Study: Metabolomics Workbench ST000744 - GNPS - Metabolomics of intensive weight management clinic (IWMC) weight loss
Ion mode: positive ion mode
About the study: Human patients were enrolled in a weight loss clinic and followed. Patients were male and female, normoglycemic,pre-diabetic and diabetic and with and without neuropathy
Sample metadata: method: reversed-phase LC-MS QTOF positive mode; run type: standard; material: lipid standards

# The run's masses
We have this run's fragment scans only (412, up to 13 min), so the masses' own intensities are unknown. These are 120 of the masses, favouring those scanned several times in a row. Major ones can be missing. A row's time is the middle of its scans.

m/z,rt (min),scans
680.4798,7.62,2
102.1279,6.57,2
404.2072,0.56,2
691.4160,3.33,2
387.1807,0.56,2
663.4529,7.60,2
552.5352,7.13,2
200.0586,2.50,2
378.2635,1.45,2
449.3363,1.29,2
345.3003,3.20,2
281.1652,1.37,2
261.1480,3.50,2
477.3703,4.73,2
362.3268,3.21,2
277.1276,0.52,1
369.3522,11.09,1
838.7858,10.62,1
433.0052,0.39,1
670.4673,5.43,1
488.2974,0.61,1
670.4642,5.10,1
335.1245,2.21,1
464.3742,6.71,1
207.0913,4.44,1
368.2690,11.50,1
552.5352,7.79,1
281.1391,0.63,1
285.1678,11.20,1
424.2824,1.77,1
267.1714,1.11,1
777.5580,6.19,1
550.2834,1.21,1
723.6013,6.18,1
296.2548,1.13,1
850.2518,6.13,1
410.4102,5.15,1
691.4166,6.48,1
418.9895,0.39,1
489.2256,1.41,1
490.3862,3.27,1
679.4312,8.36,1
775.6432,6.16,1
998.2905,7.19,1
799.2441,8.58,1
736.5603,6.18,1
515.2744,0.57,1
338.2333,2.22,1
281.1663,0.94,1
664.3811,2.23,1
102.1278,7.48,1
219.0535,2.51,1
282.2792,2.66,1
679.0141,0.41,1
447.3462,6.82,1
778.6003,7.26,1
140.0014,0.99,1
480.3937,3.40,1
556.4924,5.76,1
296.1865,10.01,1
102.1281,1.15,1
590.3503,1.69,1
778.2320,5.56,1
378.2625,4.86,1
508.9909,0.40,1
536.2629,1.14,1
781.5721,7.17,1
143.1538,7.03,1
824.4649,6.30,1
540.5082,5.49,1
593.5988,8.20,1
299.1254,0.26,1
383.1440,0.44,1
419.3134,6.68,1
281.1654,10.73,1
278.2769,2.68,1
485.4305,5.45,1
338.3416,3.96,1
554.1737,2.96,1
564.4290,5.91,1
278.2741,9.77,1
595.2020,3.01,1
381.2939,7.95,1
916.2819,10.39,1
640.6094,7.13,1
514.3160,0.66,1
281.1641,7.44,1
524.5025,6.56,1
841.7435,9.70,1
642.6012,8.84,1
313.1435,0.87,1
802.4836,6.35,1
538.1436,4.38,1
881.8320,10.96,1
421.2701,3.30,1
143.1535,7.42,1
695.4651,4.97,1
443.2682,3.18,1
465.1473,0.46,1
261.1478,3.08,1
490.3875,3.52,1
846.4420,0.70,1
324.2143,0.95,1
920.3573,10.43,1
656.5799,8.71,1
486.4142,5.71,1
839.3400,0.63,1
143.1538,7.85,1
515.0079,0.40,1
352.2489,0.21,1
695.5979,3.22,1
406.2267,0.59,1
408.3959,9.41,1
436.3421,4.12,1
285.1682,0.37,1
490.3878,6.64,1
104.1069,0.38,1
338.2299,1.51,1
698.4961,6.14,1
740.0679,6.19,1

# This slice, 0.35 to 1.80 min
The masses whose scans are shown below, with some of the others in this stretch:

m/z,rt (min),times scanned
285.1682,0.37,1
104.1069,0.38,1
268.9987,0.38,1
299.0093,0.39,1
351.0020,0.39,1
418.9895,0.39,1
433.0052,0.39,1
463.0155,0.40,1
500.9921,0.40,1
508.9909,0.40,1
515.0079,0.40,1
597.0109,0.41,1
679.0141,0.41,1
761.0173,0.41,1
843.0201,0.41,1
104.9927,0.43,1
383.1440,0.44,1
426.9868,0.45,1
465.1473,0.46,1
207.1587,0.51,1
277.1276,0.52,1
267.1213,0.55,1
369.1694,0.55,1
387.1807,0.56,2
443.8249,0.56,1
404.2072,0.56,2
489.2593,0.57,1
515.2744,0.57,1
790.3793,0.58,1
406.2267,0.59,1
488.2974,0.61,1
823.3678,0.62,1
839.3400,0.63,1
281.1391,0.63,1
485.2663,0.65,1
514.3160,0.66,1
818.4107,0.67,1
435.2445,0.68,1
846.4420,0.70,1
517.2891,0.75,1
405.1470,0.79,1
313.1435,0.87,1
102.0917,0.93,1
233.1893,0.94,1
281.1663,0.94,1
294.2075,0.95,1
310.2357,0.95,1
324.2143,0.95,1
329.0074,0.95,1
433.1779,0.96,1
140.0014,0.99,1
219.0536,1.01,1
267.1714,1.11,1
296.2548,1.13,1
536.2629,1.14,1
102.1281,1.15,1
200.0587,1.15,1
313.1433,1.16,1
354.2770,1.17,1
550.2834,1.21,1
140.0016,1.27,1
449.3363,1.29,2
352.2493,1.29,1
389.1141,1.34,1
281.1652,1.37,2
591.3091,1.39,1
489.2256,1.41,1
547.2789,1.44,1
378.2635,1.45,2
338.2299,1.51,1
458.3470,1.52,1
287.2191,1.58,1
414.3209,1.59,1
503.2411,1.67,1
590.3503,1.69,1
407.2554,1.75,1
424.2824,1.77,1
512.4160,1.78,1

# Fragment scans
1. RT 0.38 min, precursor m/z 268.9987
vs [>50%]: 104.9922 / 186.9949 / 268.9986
Reads as salt cluster ion (C6H9O6Na4+). (p = 0.97)

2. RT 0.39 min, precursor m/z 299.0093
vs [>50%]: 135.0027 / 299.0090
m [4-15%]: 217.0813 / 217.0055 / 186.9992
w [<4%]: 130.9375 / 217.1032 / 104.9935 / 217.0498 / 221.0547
Candidate ion formulas, none certain: C7H12N2O7PS+, score 0.20. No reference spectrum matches.

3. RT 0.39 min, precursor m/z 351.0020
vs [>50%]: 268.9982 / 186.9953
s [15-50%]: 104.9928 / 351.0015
Reads as salt cluster ion (C8H12O8Na5+). (p = 0.88)

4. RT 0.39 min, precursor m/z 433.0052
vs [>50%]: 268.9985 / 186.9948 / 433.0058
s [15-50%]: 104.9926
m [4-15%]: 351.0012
Reads as salt cluster ion (C10H15O10Na6+). (p = 0.83)

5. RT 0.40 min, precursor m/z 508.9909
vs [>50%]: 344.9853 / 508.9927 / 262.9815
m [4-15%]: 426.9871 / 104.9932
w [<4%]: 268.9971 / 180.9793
Likely inorganic or metal-containing ion. (p = 0.80)

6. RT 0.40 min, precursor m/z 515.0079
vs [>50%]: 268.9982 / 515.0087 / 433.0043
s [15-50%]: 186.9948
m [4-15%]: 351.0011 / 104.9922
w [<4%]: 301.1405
Reads as salt cluster ion (C12H18O12Na7+). (p = 0.92)

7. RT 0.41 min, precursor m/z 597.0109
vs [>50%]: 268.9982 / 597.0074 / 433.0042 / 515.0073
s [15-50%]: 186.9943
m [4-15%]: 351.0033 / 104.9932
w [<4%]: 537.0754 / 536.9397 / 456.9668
Reads as salt cluster ion (C14H21O14Na8+). (p = 0.87)

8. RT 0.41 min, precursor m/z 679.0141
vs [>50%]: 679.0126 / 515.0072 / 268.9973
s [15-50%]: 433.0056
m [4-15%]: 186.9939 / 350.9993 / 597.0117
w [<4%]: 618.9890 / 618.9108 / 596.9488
Reads as salt cluster ion (C16H24O16Na9+). (p = 0.87)

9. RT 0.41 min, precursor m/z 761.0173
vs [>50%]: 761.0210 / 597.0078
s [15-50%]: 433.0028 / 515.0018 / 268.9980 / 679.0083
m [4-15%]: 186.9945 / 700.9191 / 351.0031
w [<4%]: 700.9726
Reads as salt cluster ion (C18H27O18Na10+). (p = 0.86)

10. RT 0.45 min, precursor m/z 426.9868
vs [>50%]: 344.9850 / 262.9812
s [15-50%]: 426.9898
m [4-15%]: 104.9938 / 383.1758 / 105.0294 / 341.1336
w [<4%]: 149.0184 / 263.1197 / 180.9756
Likely inorganic or metal-containing ion. (p = 0.80)

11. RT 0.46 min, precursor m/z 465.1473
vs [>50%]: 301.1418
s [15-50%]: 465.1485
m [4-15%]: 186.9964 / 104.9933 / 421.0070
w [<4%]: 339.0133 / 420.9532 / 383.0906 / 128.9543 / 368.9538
Candidate ion formulas, none certain: C25H25N2O5S+, score 0.12. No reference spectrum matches.

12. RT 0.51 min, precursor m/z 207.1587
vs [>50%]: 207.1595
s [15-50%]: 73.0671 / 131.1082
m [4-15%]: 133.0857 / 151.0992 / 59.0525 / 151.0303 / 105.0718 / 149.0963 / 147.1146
Tentative composition C10H23O4+. The call may need more than this one scan.

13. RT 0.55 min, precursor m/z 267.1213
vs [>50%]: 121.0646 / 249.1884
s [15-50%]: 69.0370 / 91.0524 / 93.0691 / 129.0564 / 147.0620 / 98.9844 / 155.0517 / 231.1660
Losses from the precursor: C6H10O4 to 121.0646. Low-mass fragments fit 93.0691 C7H9+. No formula scored well. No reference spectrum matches.

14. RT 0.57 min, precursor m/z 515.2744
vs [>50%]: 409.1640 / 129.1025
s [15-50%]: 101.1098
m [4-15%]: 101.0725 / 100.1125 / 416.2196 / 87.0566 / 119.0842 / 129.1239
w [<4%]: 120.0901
Low-mass fragments fit 129.1025 C6H13N2O+, 100.1125 C6H14N+. No formula scored well. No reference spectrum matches.

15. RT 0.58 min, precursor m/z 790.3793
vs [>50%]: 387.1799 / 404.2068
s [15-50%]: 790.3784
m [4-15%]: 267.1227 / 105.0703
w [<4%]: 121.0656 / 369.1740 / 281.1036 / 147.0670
Tentative composition C44H56NO12+. This ion alone may not settle the call. (p = 0.86).
Peaks:
  105.0703 C8H9+
  267.1227 C14H19O5+
  387.1799 C22H27O6+
  404.2068 C22H30NO6+
  790.3784 C44H56NO12+ (precursor)

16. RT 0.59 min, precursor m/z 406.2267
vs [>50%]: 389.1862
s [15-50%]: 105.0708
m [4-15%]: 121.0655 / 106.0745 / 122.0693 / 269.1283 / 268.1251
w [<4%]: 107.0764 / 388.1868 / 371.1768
Low-mass fragments fit 121.0655 C8H9O+, 105.0708 C8H9+. No formula scored well. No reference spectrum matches.

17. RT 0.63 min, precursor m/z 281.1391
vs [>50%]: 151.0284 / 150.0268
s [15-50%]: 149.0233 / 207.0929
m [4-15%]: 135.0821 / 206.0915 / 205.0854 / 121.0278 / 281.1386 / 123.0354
Tentative composition C15H21O5+. This scan alone may not settle the call. Some main peaks are unassigned, so the spectrum may be mixed.

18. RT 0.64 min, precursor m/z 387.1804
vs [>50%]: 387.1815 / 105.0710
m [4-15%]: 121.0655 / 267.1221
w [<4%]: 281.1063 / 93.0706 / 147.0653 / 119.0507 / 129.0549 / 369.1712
Tentative composition C22H27O6+. This scan alone may not settle the call.

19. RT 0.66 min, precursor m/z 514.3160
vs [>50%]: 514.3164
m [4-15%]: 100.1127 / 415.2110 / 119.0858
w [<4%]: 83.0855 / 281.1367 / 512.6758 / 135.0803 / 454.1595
Candidate ion formulas, none certain: C30H44NO6+, score 0.57. Assuming C30H44NO6+: fragment formulas: 415.2110 C24H31O6+, 281.1367 C15H21O5+, 135.0803 C9H11O+, 119.0858 C9H11+, 100.1127 C6H14N+, 83.0855 C6H11+. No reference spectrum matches.

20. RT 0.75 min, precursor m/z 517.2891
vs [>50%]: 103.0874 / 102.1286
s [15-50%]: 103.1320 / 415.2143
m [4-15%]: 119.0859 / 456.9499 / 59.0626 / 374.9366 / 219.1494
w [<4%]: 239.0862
Low-mass fragments fit 119.0859 C9H11+, 103.0874 C4H11N2O+, 102.1286 C6H16N+. No formula scored well. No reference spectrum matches.

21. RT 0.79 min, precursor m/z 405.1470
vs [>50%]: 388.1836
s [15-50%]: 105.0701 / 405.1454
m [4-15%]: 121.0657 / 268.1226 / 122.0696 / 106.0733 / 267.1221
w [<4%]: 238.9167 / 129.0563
Low-mass fragments fit 121.0657 C8H9O+, 105.0701 C8H9+. No formula scored well. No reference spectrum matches.

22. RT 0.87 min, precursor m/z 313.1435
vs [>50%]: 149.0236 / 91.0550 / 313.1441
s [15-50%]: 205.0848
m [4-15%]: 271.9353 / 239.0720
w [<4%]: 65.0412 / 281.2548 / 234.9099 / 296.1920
[M+H]+ of C19H20O4; probably Benzyl butyl phthalate, CCCCOC(=O)c1ccccc1C(=O)OCc1ccccc1 or a near isomer. (p = 0.81).
Chance of each structure for C19H20O4 [M+H]+:
  Benzyl butyl phthalate, CCCCOC(=O)c1ccccc1C(=O)OCc1ccccc1 (45%)
  not listed (55%)
Peaks:
  91.0550 C7H7+
  149.0236 C8H5O3+
  205.0848 C12H13O3+
  313.1441 C19H21O4+ (precursor)

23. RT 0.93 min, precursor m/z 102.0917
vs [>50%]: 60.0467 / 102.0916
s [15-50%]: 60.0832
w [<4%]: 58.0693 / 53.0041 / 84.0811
Tentative composition C5H12NO+.

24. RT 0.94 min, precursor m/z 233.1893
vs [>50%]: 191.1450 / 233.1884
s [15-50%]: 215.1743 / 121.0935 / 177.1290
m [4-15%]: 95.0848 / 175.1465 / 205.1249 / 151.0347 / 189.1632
Tentative composition C16H25O+. This scan alone may not settle the call.

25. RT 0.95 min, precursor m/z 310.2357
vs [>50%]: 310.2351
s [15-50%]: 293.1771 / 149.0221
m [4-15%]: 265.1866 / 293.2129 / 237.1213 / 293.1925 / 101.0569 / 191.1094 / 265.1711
Tentative composition C16H33NNaO3+. This ion alone may not settle the call.

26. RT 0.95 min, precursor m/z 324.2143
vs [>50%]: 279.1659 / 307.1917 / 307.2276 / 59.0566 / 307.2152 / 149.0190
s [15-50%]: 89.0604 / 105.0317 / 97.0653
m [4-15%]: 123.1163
Low-mass fragments fit 123.1163 C9H15+, 97.0653 C6H9O+, 89.0604 C4H9O2+. Possible markers: 89.0604 (polyethylene glycol unit). No formula scored well. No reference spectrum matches.

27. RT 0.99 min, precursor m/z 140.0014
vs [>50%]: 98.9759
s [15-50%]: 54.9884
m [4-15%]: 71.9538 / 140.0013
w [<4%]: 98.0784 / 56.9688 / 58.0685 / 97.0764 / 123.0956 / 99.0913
Likely inorganic or metal-containing ion. (p = 0.80)

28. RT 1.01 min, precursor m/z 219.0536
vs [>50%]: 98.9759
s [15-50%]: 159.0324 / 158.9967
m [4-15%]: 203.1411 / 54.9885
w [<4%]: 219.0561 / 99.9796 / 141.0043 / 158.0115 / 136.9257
Likely metal adduct ion. (p = 0.60)

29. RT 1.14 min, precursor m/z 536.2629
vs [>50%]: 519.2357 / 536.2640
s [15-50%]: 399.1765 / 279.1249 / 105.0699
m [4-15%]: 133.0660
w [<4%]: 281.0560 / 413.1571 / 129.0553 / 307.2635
Losses from the precursor: NH3 to 519.2357. Low-mass fragments fit 105.0699 C8H9+. Candidate ion formulas, none certain: C23H42N3O9S+, score 0.41. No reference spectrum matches.

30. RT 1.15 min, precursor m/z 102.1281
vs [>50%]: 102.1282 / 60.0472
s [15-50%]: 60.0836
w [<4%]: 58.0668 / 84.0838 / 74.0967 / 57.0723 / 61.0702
Tentative composition C6H16N+.

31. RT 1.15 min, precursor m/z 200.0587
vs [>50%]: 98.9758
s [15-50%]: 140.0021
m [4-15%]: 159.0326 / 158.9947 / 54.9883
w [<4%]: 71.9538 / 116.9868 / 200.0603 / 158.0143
Reads as calcium adduct ion (CaC7H14NO3+). (p = 0.58)

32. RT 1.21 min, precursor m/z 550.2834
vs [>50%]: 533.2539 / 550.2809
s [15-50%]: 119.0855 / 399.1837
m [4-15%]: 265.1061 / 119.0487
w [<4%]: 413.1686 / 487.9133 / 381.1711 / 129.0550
Tentative composition C32H40NO7+. (p = 0.58).
Peaks:
  119.0487 C8H7O+
  119.0855 C9H11+
  265.1061 C14H17O5+
  399.1837 C26H25NO3+•
  533.2539 C32H37O7+ (loss of NH3)
  550.2809 C32H40NO7+ (precursor)

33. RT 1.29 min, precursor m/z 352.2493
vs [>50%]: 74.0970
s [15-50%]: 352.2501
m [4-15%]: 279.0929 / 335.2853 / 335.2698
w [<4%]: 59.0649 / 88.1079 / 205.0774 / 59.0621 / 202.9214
Low-mass fragments fit 74.0970 C4H12N+. Candidate ion formulas, none certain: C20H34NO4+, score 0.51. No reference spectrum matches.

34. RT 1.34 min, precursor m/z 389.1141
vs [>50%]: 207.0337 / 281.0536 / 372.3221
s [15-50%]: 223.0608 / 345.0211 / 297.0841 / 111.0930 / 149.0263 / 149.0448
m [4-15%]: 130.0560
Likely siloxane background ion. (p = 0.95)

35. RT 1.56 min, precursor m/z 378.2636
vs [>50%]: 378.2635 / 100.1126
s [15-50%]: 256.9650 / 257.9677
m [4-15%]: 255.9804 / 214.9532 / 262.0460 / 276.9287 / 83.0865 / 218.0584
Likely formula C22H35NO4 ([M+H]+, ion C22H36NO4+).

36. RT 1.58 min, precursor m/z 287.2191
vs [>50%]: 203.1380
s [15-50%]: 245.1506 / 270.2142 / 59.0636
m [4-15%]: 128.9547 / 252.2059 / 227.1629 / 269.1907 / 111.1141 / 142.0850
No formula scored well. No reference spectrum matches.

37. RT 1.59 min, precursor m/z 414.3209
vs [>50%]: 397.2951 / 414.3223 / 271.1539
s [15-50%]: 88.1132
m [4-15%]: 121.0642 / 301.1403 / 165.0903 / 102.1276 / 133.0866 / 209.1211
Tentatively CCCCCCC(C)(C)c1ccc(OCCOCCOCCOCCO)cc1 or a related isomer (C23H40O5, [M+NH4]+). (p = 0.50).
Chance of each structure for C23H40O5 [M+NH4]+:
  CCCCCCC(C)(C)c1ccc(OCCOCCOCCOCCO)cc1 (31%)
  nonoxynol 4, CCCCCCCCCc1ccc(OCCOCCOCCOCCO)cc1 (18%)
  CC(C)CCCCCCc1ccc(OCCOCCOCCOCCO)cc1 (5%)
  CCCCCC(C)(CC)c1ccc(OCCOCCOCCOCCO)cc1 (3%)
  not listed (43%)
Peaks:
  121.0642 C8H9O+
  165.0903 C10H13O2+
  271.1539 C14H23O5+
  397.2951 C23H41O5+ (loss of NH3)
  414.3223 C23H44NO5+ (precursor)

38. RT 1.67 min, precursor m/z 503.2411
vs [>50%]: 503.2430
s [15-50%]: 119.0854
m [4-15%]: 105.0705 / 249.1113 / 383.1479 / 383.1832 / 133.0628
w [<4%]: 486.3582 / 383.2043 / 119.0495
Low-mass fragments fit 119.0854 C9H11+, 105.0705 C8H9+. No formula scored well. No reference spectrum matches.

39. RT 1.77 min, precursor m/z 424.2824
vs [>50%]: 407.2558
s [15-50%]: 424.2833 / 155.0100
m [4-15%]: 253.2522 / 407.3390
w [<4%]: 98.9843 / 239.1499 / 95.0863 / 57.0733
Losses from the precursor: NH3 to 407.2558. Candidate ion formulas, none certain: C20H43NO6P+, score 0.83; C25H39NNaO3+, score 0.09. Assuming C20H43NO6P+: fragment formulas: 407.2558 C20H40O6P+, 253.2522 C17H33O+, 155.0100 C3H8O5P+. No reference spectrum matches.

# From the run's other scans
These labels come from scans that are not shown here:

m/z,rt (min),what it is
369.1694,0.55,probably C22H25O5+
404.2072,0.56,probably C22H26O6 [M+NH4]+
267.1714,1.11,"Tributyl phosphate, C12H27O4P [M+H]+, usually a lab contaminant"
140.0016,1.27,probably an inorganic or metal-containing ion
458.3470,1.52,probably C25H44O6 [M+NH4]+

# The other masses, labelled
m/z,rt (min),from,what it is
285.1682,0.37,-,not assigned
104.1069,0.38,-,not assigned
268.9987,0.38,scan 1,probably a salt cluster ion
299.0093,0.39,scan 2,not assigned
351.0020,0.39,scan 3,probably a salt cluster ion
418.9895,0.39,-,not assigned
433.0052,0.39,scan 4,probably a salt cluster ion
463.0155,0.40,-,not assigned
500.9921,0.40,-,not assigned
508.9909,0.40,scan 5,probably an inorganic or metal-containing ion
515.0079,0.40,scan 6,probably a salt cluster ion
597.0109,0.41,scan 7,probably a salt cluster ion
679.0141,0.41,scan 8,probably a salt cluster ion
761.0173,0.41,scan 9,probably a salt cluster ion
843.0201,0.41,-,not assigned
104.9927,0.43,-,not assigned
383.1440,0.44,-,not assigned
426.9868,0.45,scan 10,probably an inorganic or metal-containing ion
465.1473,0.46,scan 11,not assigned
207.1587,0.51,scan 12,tentatively C10H23O4+
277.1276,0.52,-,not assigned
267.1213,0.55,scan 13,not assigned
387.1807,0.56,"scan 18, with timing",probably [M+H]+ of the molecule that gives 404.2072 (C22H26O6)
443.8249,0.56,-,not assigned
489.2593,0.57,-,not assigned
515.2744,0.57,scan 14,not assigned
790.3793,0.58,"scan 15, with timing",probably [2M+NH4]+ of the molecule that gives 404.2072 (C22H26O6)
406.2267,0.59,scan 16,not assigned
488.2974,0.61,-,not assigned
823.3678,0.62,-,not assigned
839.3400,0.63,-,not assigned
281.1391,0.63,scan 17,tentatively C15H21O5+ (the spectrum may be mixed)
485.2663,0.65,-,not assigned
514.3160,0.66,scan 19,not assigned
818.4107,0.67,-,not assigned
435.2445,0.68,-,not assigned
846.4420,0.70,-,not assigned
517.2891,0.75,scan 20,not assigned
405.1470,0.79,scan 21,not assigned
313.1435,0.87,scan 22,"likely Benzyl butyl phthalate or an isomer, C19H20O4 [M+H]+, usually a lab contaminant"
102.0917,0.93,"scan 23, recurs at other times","tentatively C5H12NO+ (perhaps background, or a peak's tail)"
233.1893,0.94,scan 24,tentatively C16H25O+
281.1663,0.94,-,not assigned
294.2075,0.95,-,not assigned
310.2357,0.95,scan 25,tentatively C16H33NNaO3+
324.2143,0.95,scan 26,not assigned
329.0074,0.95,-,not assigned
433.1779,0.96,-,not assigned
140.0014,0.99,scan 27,probably an inorganic or metal-containing ion
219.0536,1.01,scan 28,probably a metal adduct ion
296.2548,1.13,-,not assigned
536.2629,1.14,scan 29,not assigned
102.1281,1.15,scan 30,tentatively C6H16N+
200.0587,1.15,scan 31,probably a calcium adduct ion
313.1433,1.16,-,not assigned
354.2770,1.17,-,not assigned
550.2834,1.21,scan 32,tentatively C32H40NO7+
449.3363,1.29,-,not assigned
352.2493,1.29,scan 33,not assigned
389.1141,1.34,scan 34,probably a siloxane background ion
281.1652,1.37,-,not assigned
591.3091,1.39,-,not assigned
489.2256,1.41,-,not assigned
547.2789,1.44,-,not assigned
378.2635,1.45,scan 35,probably C22H35NO4 [M+H]+
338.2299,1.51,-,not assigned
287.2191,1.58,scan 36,not assigned
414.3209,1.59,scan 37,"tentatively CCCCCCC(C)(C)c1ccc(OCCOCCOCCOCCO)cc1 or an isomer, C23H40O5 [M+NH4]+, usually a lab contaminant"
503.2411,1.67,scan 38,not assigned
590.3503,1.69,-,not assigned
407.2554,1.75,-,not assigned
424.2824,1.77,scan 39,not assigned
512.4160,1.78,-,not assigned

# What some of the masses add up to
- At 0.56 min, 3 masses probably come from one molecule, C22H26O6: 404.2072 [M+NH4]+, 387.1807 [M+H]+ and 790.3793 [2M+NH4]+.